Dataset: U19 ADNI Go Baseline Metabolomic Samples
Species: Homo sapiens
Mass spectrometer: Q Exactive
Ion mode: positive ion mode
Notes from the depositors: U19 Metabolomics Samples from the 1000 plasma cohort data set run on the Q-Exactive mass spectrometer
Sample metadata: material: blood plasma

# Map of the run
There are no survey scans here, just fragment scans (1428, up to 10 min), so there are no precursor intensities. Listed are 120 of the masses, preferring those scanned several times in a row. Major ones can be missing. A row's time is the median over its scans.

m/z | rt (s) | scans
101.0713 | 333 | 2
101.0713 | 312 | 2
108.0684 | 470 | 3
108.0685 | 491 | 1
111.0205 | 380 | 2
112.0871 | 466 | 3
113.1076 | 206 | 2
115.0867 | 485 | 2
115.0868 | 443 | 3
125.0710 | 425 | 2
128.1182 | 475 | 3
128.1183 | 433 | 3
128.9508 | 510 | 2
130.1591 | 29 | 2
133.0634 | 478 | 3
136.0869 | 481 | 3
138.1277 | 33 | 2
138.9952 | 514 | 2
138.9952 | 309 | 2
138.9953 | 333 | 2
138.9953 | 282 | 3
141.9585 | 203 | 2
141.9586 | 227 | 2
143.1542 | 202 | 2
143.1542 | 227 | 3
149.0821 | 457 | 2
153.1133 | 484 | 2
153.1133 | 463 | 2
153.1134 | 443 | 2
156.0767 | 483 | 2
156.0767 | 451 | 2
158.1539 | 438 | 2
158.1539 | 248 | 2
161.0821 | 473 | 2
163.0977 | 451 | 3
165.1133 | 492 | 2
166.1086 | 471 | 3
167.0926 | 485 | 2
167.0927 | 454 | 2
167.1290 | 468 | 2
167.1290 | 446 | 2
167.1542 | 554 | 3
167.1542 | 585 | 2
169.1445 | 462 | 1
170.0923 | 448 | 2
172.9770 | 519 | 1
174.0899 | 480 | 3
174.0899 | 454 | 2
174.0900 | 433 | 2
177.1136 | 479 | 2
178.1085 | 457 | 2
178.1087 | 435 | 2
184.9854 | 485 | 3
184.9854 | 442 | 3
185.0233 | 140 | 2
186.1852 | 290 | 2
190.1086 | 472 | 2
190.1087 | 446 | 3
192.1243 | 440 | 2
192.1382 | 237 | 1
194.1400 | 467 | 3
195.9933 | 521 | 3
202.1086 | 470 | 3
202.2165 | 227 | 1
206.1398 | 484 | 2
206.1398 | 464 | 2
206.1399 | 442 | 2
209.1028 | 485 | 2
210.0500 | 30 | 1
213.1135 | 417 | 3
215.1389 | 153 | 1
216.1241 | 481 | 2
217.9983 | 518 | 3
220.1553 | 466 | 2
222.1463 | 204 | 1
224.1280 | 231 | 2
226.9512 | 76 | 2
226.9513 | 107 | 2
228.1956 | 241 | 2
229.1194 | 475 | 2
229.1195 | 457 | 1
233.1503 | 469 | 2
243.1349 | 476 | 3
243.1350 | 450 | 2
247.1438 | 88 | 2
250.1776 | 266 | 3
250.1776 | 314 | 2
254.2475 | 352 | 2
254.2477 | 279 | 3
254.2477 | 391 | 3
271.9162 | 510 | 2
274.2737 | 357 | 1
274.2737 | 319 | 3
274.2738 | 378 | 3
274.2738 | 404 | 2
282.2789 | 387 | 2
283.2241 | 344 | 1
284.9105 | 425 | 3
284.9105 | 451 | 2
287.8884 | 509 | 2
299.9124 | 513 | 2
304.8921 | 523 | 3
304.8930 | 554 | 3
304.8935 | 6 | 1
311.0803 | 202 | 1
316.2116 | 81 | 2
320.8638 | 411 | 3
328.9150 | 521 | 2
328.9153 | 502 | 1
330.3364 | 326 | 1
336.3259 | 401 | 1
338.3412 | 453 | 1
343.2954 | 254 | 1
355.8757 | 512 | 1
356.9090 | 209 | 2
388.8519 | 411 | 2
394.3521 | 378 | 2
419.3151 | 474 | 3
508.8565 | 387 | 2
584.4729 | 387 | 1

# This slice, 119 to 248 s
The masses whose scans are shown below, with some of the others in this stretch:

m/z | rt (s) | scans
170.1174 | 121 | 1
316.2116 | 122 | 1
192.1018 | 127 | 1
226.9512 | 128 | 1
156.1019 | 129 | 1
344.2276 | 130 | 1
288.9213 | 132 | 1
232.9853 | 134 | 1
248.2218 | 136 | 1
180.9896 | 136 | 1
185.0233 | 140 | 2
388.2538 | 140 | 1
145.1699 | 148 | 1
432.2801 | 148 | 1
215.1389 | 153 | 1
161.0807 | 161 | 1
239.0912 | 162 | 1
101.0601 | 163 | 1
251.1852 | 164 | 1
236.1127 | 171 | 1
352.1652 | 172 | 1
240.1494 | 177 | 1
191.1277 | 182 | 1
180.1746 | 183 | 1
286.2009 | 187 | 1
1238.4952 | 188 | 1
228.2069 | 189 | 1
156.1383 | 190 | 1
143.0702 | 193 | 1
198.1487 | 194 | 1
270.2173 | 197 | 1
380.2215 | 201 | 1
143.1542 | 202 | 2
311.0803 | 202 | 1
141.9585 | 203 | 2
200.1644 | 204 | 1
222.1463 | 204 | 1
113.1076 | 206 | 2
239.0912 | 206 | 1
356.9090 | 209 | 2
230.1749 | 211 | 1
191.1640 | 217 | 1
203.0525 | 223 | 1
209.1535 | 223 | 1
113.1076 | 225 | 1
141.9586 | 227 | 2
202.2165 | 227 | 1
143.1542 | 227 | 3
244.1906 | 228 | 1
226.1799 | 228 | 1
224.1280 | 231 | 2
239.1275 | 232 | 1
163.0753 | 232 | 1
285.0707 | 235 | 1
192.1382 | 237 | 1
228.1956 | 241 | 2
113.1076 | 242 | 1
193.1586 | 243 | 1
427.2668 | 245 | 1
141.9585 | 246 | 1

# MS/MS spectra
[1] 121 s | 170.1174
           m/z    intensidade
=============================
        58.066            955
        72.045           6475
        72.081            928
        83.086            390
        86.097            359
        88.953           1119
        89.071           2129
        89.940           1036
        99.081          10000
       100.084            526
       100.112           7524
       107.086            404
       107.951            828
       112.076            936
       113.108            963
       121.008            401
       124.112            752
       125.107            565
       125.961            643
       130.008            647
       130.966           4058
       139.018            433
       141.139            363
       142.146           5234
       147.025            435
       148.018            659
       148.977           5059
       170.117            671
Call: Ion C9H16NO2+, likely [M+H]+ of C9H15NO2; structure open.
Assigned peaks: 58.066: C3H8N+ loss of C6H8O2; 72.045: C3H6NO+ loss of C6H10O; 72.081: C4H10N+ loss of C5H6O2; 99.081: C6H11O+ loss of C3H5NO; 100.112: C6H14N+ loss of C3H2O2; 107.086: C8H11+ loss of CH5NO2; 112.076: C6H10NO+ loss of C3H6O; 124.112: C8H14N+ loss of CH2O2; 170.117: C9H16NO2+ (precursor)
Structure candidates for C9H15NO2 [M+H]+, most likely first: Diacetone acrylamide, C=CC(=O)NC(C)(C)CC(C)=O (0.24); N-prop-2-enoylhexanamide, C=CC(=O)NC(=O)CCCCC (0.05); not listed (0.71)

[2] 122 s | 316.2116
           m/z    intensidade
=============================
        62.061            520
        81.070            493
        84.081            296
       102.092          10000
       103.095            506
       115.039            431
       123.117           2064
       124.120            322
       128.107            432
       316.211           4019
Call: Ion C16H30NO5+, likely [M+H]+ of C16H29NO5; structure open.
Assigned peaks: 62.061: C2H8NO+; 81.070: C6H9+; 102.092: C5H12NO+; 115.039: C5H7O3+; 123.117: C9H15+ loss of C7H15NO5; 128.107: C7H14NO+ loss of C9H16O4; 316.211: C16H30NO5+ (precursor)
Structure candidates for C16H29NO5 [M+H]+, most likely first: COC(=O)CCC(=O)OCCN1C(C)(C)CC(O)CC1(C)C (0.11); CC1(C)CC(OC(=O)CCCC(=O)O)CC(C)(C)N1CCO (in silico) (0.03); COC(=O)CCC(=O)OC1CC(C)(C)N(CCO)C(C)(C)C1 (in silico) (0.03); not listed (0.83)

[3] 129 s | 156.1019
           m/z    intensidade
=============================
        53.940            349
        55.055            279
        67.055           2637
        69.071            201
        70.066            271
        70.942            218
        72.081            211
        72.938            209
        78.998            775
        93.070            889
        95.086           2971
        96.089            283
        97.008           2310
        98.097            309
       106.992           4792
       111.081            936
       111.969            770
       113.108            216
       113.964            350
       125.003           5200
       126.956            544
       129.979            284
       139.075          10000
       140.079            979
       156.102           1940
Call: Composition C8H14NO2+; not identified further.
Assigned peaks: 67.055: C5H7+ loss of C3H7NO2; 93.070: C7H9+ loss of CH5NO2; 95.086: C7H11+ loss of CH3NO2; 111.081: C7H11O+ loss of CH3NO; 139.075: C8H11O2+ loss of NH3; 156.102: C8H14NO2+ (precursor)

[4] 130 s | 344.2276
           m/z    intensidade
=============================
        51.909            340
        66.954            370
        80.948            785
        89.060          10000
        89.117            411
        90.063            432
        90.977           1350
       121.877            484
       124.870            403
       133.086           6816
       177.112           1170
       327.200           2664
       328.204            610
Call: Best structure, with high confidence: heptaethylene glycol, OCCOCCOCCOCCOCCOCCOCCO (C14H30O8, [M+NH4]+). Likely class: Organooxygen compounds.
Assigned peaks: 89.060: C4H9O2+; 133.086: C6H13O3+; 177.112: C8H17O4+
Structure candidates for C14H30O8 [M+NH4]+, most likely first: heptaethylene glycol, OCCOCCOCCOCCOCCOCCOCCO (0.94); not listed (0.06)

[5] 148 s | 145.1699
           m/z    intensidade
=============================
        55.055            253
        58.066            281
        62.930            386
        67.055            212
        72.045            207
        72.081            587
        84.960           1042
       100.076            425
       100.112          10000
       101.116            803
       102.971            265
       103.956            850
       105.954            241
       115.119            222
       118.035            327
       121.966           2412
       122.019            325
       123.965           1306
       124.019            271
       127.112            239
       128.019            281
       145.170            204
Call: Ion C8H21N2+, likely [M+H]+ of C8H20N2; structure open.
Assigned peaks: 72.081: C4H10N+ loss of C4H11N; 100.112: C6H14N+ loss of C2H7N; 145.170: C8H21N2+ (precursor)
Structure candidates for C8H20N2 [M+H]+, most likely first: N,N'-diethylbutane-1,4-diamine, CCNCCCCNCC (0.28); not listed (0.72)

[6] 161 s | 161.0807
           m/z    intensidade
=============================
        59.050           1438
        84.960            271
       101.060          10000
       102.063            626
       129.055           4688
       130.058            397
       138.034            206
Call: Ion C7H13O4+, likely [M+H]+ of C7H12O4; structure open.
Assigned peaks: 59.050: C3H7O+ loss of C4H6O3; 101.060: C5H9O2+ loss of C2H4O2; 129.055: C6H9O3+ loss of CH4O
Structure candidates for C7H12O4 [M+H]+, most likely first: Dimethyl glutarate, COC(=O)CCCC(=O)OC (0.37); Methyl hexanedioate, COC(=O)CCCCC(=O)O (0.04); dimethyl 2-methylbutanedioate, COC(=O)CC(C)C(=O)OC (0.03); not listed (0.56)

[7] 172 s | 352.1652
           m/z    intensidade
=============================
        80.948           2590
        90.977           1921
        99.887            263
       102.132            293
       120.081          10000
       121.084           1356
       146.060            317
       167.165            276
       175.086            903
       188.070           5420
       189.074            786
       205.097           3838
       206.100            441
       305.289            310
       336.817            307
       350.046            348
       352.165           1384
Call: [M+H]+ of C20H21N3O3. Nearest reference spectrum H-phe-trp-oh, NC(Cc1ccccc1)C(=O)NC(Cc1c[nH]c2ccccc12)C(=O)O; the fit is partial, so an isomer is as likely.
Assigned peaks: 120.081: C8H10N+; 146.060: C9H8NO+; 175.086: C10H11N2O+ loss of C10H11NO2; 188.070: C11H10NO2+ loss of C9H12N2O; 205.097: C11H13N2O2+ loss of C9H9NO; 352.165: C20H22N3O3+ (precursor)

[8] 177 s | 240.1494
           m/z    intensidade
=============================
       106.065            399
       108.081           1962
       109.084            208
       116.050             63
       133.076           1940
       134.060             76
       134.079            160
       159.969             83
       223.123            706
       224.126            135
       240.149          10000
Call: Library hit: Ditolylguanidine; C15H17N3; [M+H]+; Cc1ccccc1N=C(N)Nc1ccccc1C.
Assigned peaks: 106.065: C7H8N+ loss of C8H10N2; 108.081: C7H10N+ loss of C8H8N2; 116.050: C8H6N+ loss of C7H12N2; 133.076: C8H9N2+ loss of C7H9N; 223.123: C15H15N2+ loss of NH3; 240.149: C15H18N3+ (precursor)

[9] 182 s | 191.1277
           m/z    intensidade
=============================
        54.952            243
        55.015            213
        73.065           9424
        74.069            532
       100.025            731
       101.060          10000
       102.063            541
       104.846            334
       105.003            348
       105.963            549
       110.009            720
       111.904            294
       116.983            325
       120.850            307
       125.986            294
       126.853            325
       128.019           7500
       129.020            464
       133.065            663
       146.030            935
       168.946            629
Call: Ion C9H19O4+, likely [M+H]+ of C9H18O4; structure open.
Assigned peaks: 73.065: C4H9O+ loss of C5H10O3; 101.060: C5H9O2+ loss of C4H10O2
Structure candidates for C9H18O4 [M+H]+, most likely first: 1-(1-methoxypropan-2-yloxy)propan-2-yl acetate, COCC(C)OCC(C)OC(C)=O (0.35); not listed (0.65)

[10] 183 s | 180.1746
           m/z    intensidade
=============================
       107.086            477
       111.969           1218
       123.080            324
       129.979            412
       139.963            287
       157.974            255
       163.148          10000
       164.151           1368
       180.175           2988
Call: Composition C12H22N+; not identified further.
Assigned peaks: 107.086: C8H11+ loss of C4H11N; 163.148: C12H19+ loss of NH3; 180.175: C12H22N+ (precursor)

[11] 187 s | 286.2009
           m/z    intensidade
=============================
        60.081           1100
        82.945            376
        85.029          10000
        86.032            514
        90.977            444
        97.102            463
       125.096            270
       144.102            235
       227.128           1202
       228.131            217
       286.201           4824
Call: Composition C15H28NO4+; not identified further.
Assigned peaks: 60.081: C3H10N+; 85.029: C4H5O2+; 97.102: C7H13+ loss of C8H15NO4; 227.128: C12H19O4+ loss of C3H9N; 286.201: C15H28NO4+ (precursor)

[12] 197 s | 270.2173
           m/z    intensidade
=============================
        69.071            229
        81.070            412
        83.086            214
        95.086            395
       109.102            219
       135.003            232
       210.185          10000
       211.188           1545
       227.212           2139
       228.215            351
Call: Ion C14H28N3O2+, likely [M+H]+ of C14H27N3O2; structure open.
Assigned peaks: 81.070: C6H9+ loss of C8H19N3O2; 210.185: C13H24NO+ loss of CH4N2O; 227.212: C13H27N2O+ loss of HNCO

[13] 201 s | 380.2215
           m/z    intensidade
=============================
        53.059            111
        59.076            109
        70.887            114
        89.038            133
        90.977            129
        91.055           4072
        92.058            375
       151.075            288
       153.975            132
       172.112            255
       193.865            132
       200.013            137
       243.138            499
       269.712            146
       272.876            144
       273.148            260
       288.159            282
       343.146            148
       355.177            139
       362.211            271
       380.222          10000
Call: Composition C24H30NO3+; not identified further.
Assigned peaks: 91.055: C7H7+; 151.075: C9H11O2+; 172.112: C12H14N+; 243.138: C16H19O2+ loss of C8H11NO; 273.148: C17H21O3+ loss of C7H9N; 288.159: C17H22NO3+ loss of C7H8; 362.211: C24H28NO2+ loss of H2O; 380.222: C24H30NO3+ (precursor)

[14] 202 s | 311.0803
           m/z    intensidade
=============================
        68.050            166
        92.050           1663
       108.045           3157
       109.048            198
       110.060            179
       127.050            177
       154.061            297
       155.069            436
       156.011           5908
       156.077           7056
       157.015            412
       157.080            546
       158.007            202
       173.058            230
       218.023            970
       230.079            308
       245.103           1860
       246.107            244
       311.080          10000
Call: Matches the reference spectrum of Sulfadimethoxine. Formula C12H14N4O4S, ion [M+H]+, structure COc1cc(NS(=O)(=O)c2ccc(N)cc2)nc(OC)n1. Ambiguous: Sulfadoxine (COc1ncnc(NS(=O)(=O)c2ccc(N)cc2)c1OC) fits too.
Assigned peaks: 92.050: C6H6N+; 108.045: C6H6NO+; 110.060: C6H8NO+; 127.050: C5H7N2O2+ loss of C7H8N2O2S; 154.061: C6H8N3O2+ loss of C6H7NO2S; 156.011: C6H6NO2S+ loss of C6H9N3O2; 156.077: C6H10N3O2+ loss of C6H5NO2S; 218.023: C6H8N3O4S+ loss of C6H7N; 245.103: C12H13N4O2+ loss of H2O2S; 311.080: C12H15N4O4S+ (precursor)

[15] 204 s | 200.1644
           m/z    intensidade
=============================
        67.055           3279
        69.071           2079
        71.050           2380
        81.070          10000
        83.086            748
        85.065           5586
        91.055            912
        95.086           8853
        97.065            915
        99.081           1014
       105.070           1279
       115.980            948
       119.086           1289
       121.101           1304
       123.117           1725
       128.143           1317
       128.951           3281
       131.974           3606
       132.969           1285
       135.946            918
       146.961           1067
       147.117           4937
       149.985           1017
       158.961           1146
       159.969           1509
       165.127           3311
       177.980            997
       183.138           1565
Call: Composition C11H22NO2+; not identified further.
Assigned peaks: 67.055: C5H7+ loss of C6H15NO2; 69.071: C5H9+ loss of C6H13NO2; 71.050: C4H7O+ loss of C7H15NO; 81.070: C6H9+ loss of C5H13NO2; 83.086: C6H11+ loss of C5H11NO2; 85.065: C5H9O+ loss of C6H13NO; 91.055: C7H7+; 95.086: C7H11+ loss of C4H11NO2; 97.065: C6H9O+ loss of C5H13NO; 99.081: C6H11O+ loss of C5H11NO; 105.070: C8H9+; 119.086: C9H11+; 121.101: C9H13+; 123.117: C9H15+ loss of C2H7NO2; 147.117: C11H15+ loss of 2 H2O + NH3; 165.127: C11H17O+ loss of H2O + NH3; 183.138: C11H19O2+ loss of NH3

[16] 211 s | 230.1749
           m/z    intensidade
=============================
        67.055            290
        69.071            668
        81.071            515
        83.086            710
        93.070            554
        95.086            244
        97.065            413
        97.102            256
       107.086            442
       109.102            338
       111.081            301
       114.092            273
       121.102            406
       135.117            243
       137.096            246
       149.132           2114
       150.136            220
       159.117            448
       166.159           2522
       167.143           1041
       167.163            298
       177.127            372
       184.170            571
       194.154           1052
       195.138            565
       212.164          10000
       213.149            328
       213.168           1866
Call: Ion C12H24NO3+, likely [M+H]+ of C12H23NO3; structure open. Likely class: Fatty Acyls.
Assigned peaks: 69.071: C5H9+ loss of C7H15NO3; 81.071: C6H9+ loss of C6H15NO3; 83.086: C6H11+ loss of C6H13NO3; 93.070: C7H9+; 97.065: C6H9O+ loss of C6H15NO2; 107.086: C8H11+; 121.102: C9H13+; 149.132: C11H17+; 159.117: C12H15+; 166.159: C11H20N+ loss of CH2O2 + H2O; 167.143: C11H19O+ loss of CH5NO2; 184.170: C11H22NO+ loss of CH2O2; 194.154: C12H20NO+ loss of 2 H2O; 195.138: C12H19O2+ loss of H2O + NH3; 212.164: C12H22NO2+ loss of H2O
Structure candidates for C12H23NO3 [M+H]+, most likely first: 12-amino-12-oxododecanoic acid, NC(=O)CCCCCCCCCCC(=O)O (in silico) (0.21); not listed (0.79)

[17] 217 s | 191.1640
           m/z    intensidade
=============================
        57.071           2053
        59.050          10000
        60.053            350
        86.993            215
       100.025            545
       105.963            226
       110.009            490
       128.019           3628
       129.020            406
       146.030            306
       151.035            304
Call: Ion C10H23O3+, likely [M+H]+ of C10H22O3; structure open.
Assigned peaks: 57.071: C4H9+ loss of C6H14O3; 59.050: C3H7O+ loss of C7H16O2
Structure candidates for C10H22O3 [M+H]+, most likely first: 1-(1-butoxypropan-2-yloxy)propan-2-ol, CCCCOCC(C)OCC(C)O (0.27); 2-(2-butoxypropoxy)propan-1-ol, CCCCOC(C)COC(C)CO (0.05); 3-(3-butoxypropoxy)propan-1-ol, CCCCOCCCOCCCO (in silico) (0.03); 1-(2-butoxypropoxy)propan-2-ol, CCCCOC(C)COCC(C)O (0.03); not listed (0.62)

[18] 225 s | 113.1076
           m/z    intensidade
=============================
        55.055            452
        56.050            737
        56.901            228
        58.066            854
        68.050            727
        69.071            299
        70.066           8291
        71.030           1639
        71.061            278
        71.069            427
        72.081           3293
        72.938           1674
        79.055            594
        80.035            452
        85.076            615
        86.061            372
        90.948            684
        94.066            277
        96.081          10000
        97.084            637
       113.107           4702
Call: Composition C6H13N2+; not identified further.
Assigned peaks: 55.055: C4H7+ loss of C2H6N2; 56.050: C3H6N+ loss of C3H7N; 58.066: C3H8N+ loss of C3H5N; 68.050: C4H6N+ loss of C2H7N; 70.066: C4H8N+ loss of C2H5N; 72.081: C4H10N+ loss of C2H3N; 85.076: C4H9N2+ loss of C2H4; 96.081: C6H10N+ loss of NH3; 113.107: C6H13N2+ (precursor)

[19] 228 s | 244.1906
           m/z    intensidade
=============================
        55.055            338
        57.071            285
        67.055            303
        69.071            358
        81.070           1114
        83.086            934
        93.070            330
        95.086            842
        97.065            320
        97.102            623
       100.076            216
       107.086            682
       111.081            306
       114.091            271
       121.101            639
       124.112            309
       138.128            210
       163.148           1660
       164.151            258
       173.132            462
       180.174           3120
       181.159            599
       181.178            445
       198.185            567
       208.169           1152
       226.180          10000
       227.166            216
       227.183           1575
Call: Ion C13H26NO3+, likely [M+H]+ of C13H25NO3; structure open.
Assigned peaks: 81.070: C6H9+ loss of C7H17NO3; 83.086: C6H11+ loss of C7H15NO3; 95.086: C7H11+ loss of C6H15NO3; 97.102: C7H13+ loss of C6H13NO3; 107.086: C8H11+; 121.101: C9H13+; 163.148: C12H19+; 173.132: C13H17+; 180.174: C12H22N+ loss of CH2O2 + H2O; 181.159: C12H21O+ loss of CH5NO2; 198.185: C12H24NO+ loss of CH2O2; 208.169: C13H22NO+ loss of 2 H2O; 226.180: C13H24NO2+ loss of H2O
Structure candidates for C13H25NO3 [M+H]+, most likely first: 13-amino-13-oxotridecanoic acid, NC(=O)CCCCCCCCCCCC(=O)O (in silico) (0.21); not listed (0.79)

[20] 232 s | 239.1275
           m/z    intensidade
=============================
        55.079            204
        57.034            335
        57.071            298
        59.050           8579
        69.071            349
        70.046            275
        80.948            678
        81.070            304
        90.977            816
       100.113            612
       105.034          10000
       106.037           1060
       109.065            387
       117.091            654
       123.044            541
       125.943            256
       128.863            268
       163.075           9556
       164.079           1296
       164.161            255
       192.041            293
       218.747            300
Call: Ion C13H19O4+, likely [M+H]+ of C13H18O4; structure open.
Assigned peaks: 59.050: C3H7O+ loss of C10H12O3; 105.034: C7H5O+ loss of C6H14O3; 117.091: C6H13O2+ loss of C7H6O2; 123.044: C7H7O2+ loss of C6H12O2; 163.075: C10H11O2+ loss of C3H8O2
Structure candidates for C13H18O4 [M+H]+, most likely first: 1-(1-hydroxypropan-2-yloxy)propan-2-yl benzoate, CC(CO)OCC(C)OC(=O)c1ccccc1 (0.05); 3-(3-hydroxypropoxy)propyl benzoate, O=C(OCCCOCCCO)c1ccccc1 (0.04); 1-(2-hydroxypropoxy)propan-2-yl benzoate, CC(O)COCC(C)OC(=O)c1ccccc1 (0.03); not listed (0.88)

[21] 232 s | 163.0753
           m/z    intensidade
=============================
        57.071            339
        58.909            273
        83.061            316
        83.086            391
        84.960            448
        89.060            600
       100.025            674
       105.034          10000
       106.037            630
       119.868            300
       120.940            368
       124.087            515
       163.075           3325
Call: Composition C10H11O2+; not identified further.
Assigned peaks: 105.034: C7H5O+ loss of C3H6O; 163.075: C10H11O2+ (precursor)
Structure candidates, most likely first: Benzoylacetone, CC(=O)CC(=O)c1ccccc1 as [M+H]+ (0.23); Allyl benzoate, C=CCOC(=O)c1ccccc1 as [M+H]+ (0.06); 3-hydroxypropyl benzoate, O=C(OCCCO)c1ccccc1 as [M+H-H2O]+ (0.03); not listed (0.68)

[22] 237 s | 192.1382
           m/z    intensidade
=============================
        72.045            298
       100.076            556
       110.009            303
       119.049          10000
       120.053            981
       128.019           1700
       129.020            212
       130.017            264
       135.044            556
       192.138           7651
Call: Composition C12H18NO+; not identified further. Likely class: Benzene and substituted derivatives.
Assigned peaks: 100.076: C5H10NO+ loss of C7H8; 119.049: C8H7O+ loss of C4H11N; 192.138: C12H18NO+ (precursor)

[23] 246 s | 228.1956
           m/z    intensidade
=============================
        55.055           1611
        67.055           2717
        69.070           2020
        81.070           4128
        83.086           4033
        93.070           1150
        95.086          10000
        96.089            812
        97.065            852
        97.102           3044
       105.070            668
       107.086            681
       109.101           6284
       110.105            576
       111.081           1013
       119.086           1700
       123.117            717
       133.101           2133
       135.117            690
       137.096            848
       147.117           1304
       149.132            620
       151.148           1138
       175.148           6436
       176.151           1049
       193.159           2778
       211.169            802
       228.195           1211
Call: Composition C13H26NO2+; not identified further.
Assigned peaks: 55.055: C4H7+ loss of C9H19NO2; 67.055: C5H7+ loss of C8H19NO2; 69.070: C5H9+ loss of C8H17NO2; 81.070: C6H9+ loss of C7H17NO2; 83.086: C6H11+ loss of C7H15NO2; 93.070: C7H9+; 95.086: C7H11+ loss of C6H15NO2; 97.065: C6H9O+ loss of C7H17NO; 97.102: C7H13+ loss of C6H13NO2; 105.070: C8H9+; 107.086: C8H11+; 109.101: C8H13+ loss of C5H13NO2; 111.081: C7H11O+ loss of C6H15NO; 119.086: C9H11+; 123.117: C9H15+ loss of C4H11NO2; 133.101: C10H13+; 135.117: C10H15+; 147.117: C11H15+; 149.132: C11H17+; 151.148: C11H19+ loss of C2H7NO2; 175.148: C13H19+ loss of 2 H2O + NH3; 193.159: C13H21O+ loss of H2O + NH3; 211.169: C13H23O2+ loss of NH3; 228.195: C13H26NO2+ (precursor)

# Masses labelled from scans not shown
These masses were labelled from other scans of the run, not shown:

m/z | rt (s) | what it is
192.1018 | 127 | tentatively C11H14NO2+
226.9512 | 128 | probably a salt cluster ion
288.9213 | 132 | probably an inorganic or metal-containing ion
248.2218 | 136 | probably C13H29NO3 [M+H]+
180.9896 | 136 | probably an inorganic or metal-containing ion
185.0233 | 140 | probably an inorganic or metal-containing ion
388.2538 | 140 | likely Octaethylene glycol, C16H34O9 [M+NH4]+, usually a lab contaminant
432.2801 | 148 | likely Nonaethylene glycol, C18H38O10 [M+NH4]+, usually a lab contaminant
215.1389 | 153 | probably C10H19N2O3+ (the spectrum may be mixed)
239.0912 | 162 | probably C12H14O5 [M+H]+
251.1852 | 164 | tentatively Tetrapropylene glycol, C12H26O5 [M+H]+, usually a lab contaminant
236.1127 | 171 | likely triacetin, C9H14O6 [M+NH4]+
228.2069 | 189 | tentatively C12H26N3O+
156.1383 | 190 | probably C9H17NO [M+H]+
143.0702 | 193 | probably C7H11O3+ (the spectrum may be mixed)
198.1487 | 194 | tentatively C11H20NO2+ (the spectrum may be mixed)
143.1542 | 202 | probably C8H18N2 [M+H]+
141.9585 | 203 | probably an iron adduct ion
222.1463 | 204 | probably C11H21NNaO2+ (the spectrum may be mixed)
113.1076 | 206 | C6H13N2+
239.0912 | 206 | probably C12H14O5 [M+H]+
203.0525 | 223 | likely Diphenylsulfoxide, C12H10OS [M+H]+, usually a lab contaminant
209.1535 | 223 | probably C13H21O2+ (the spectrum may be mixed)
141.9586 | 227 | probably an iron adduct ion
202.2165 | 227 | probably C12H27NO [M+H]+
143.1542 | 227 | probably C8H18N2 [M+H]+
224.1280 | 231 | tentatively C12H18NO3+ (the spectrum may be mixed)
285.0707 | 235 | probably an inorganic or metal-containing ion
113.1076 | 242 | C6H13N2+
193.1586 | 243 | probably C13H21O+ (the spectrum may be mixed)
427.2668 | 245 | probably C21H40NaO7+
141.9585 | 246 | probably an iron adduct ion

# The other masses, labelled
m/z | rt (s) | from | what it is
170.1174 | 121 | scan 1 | probably C9H15NO2 [M+H]+
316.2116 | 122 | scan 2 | probably C16H29NO5 [M+H]+
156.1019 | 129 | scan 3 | C8H14NO2+
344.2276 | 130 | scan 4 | heptaethylene glycol, C14H30O8 [M+NH4]+, usually a lab contaminant
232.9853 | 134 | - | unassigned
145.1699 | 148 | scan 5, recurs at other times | probably C8H20N2 [M+H]+ (perhaps background, or a peak's tail)
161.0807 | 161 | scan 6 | probably C7H12O4 [M+H]+
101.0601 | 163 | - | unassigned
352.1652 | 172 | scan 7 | tentatively H-phe-trp-oh or an isomer, C20H21N3O3 [M+H]+
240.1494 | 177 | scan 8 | putatively Ditolylguanidine, C15H17N3 [M+H]+, usually a lab contaminant
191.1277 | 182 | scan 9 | probably C9H18O4 [M+H]+
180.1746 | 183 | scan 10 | C12H22N+
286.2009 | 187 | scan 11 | C15H28NO4+
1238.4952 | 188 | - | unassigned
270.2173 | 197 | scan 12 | probably C14H27N3O2 [M+H]+
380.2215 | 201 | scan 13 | C24H30NO3+
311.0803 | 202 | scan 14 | putatively Sulfadimethoxine or an isomer, C12H14N4O4S [M+H]+, often an added standard
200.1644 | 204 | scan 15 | C11H22NO2+
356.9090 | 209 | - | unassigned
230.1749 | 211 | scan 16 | probably C12H23NO3 [M+H]+
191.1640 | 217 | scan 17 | probably C10H22O3 [M+H]+
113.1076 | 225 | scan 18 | C6H13N2+
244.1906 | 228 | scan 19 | probably C13H25NO3 [M+H]+
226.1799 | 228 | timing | probably [M+H-H2O]+ of the molecule that gives 244.1906 (C13H25NO3)
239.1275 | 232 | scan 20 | probably C13H18O4 [M+H]+
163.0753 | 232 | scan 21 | C10H11O2+
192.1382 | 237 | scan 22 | C12H18NO+
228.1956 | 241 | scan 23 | C13H26NO2+

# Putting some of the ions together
- At 228 s, 2 masses probably come from one molecule, C13H25NO3: 244.1906 [M+H]+ and 226.1799 [M+H-H2O]+.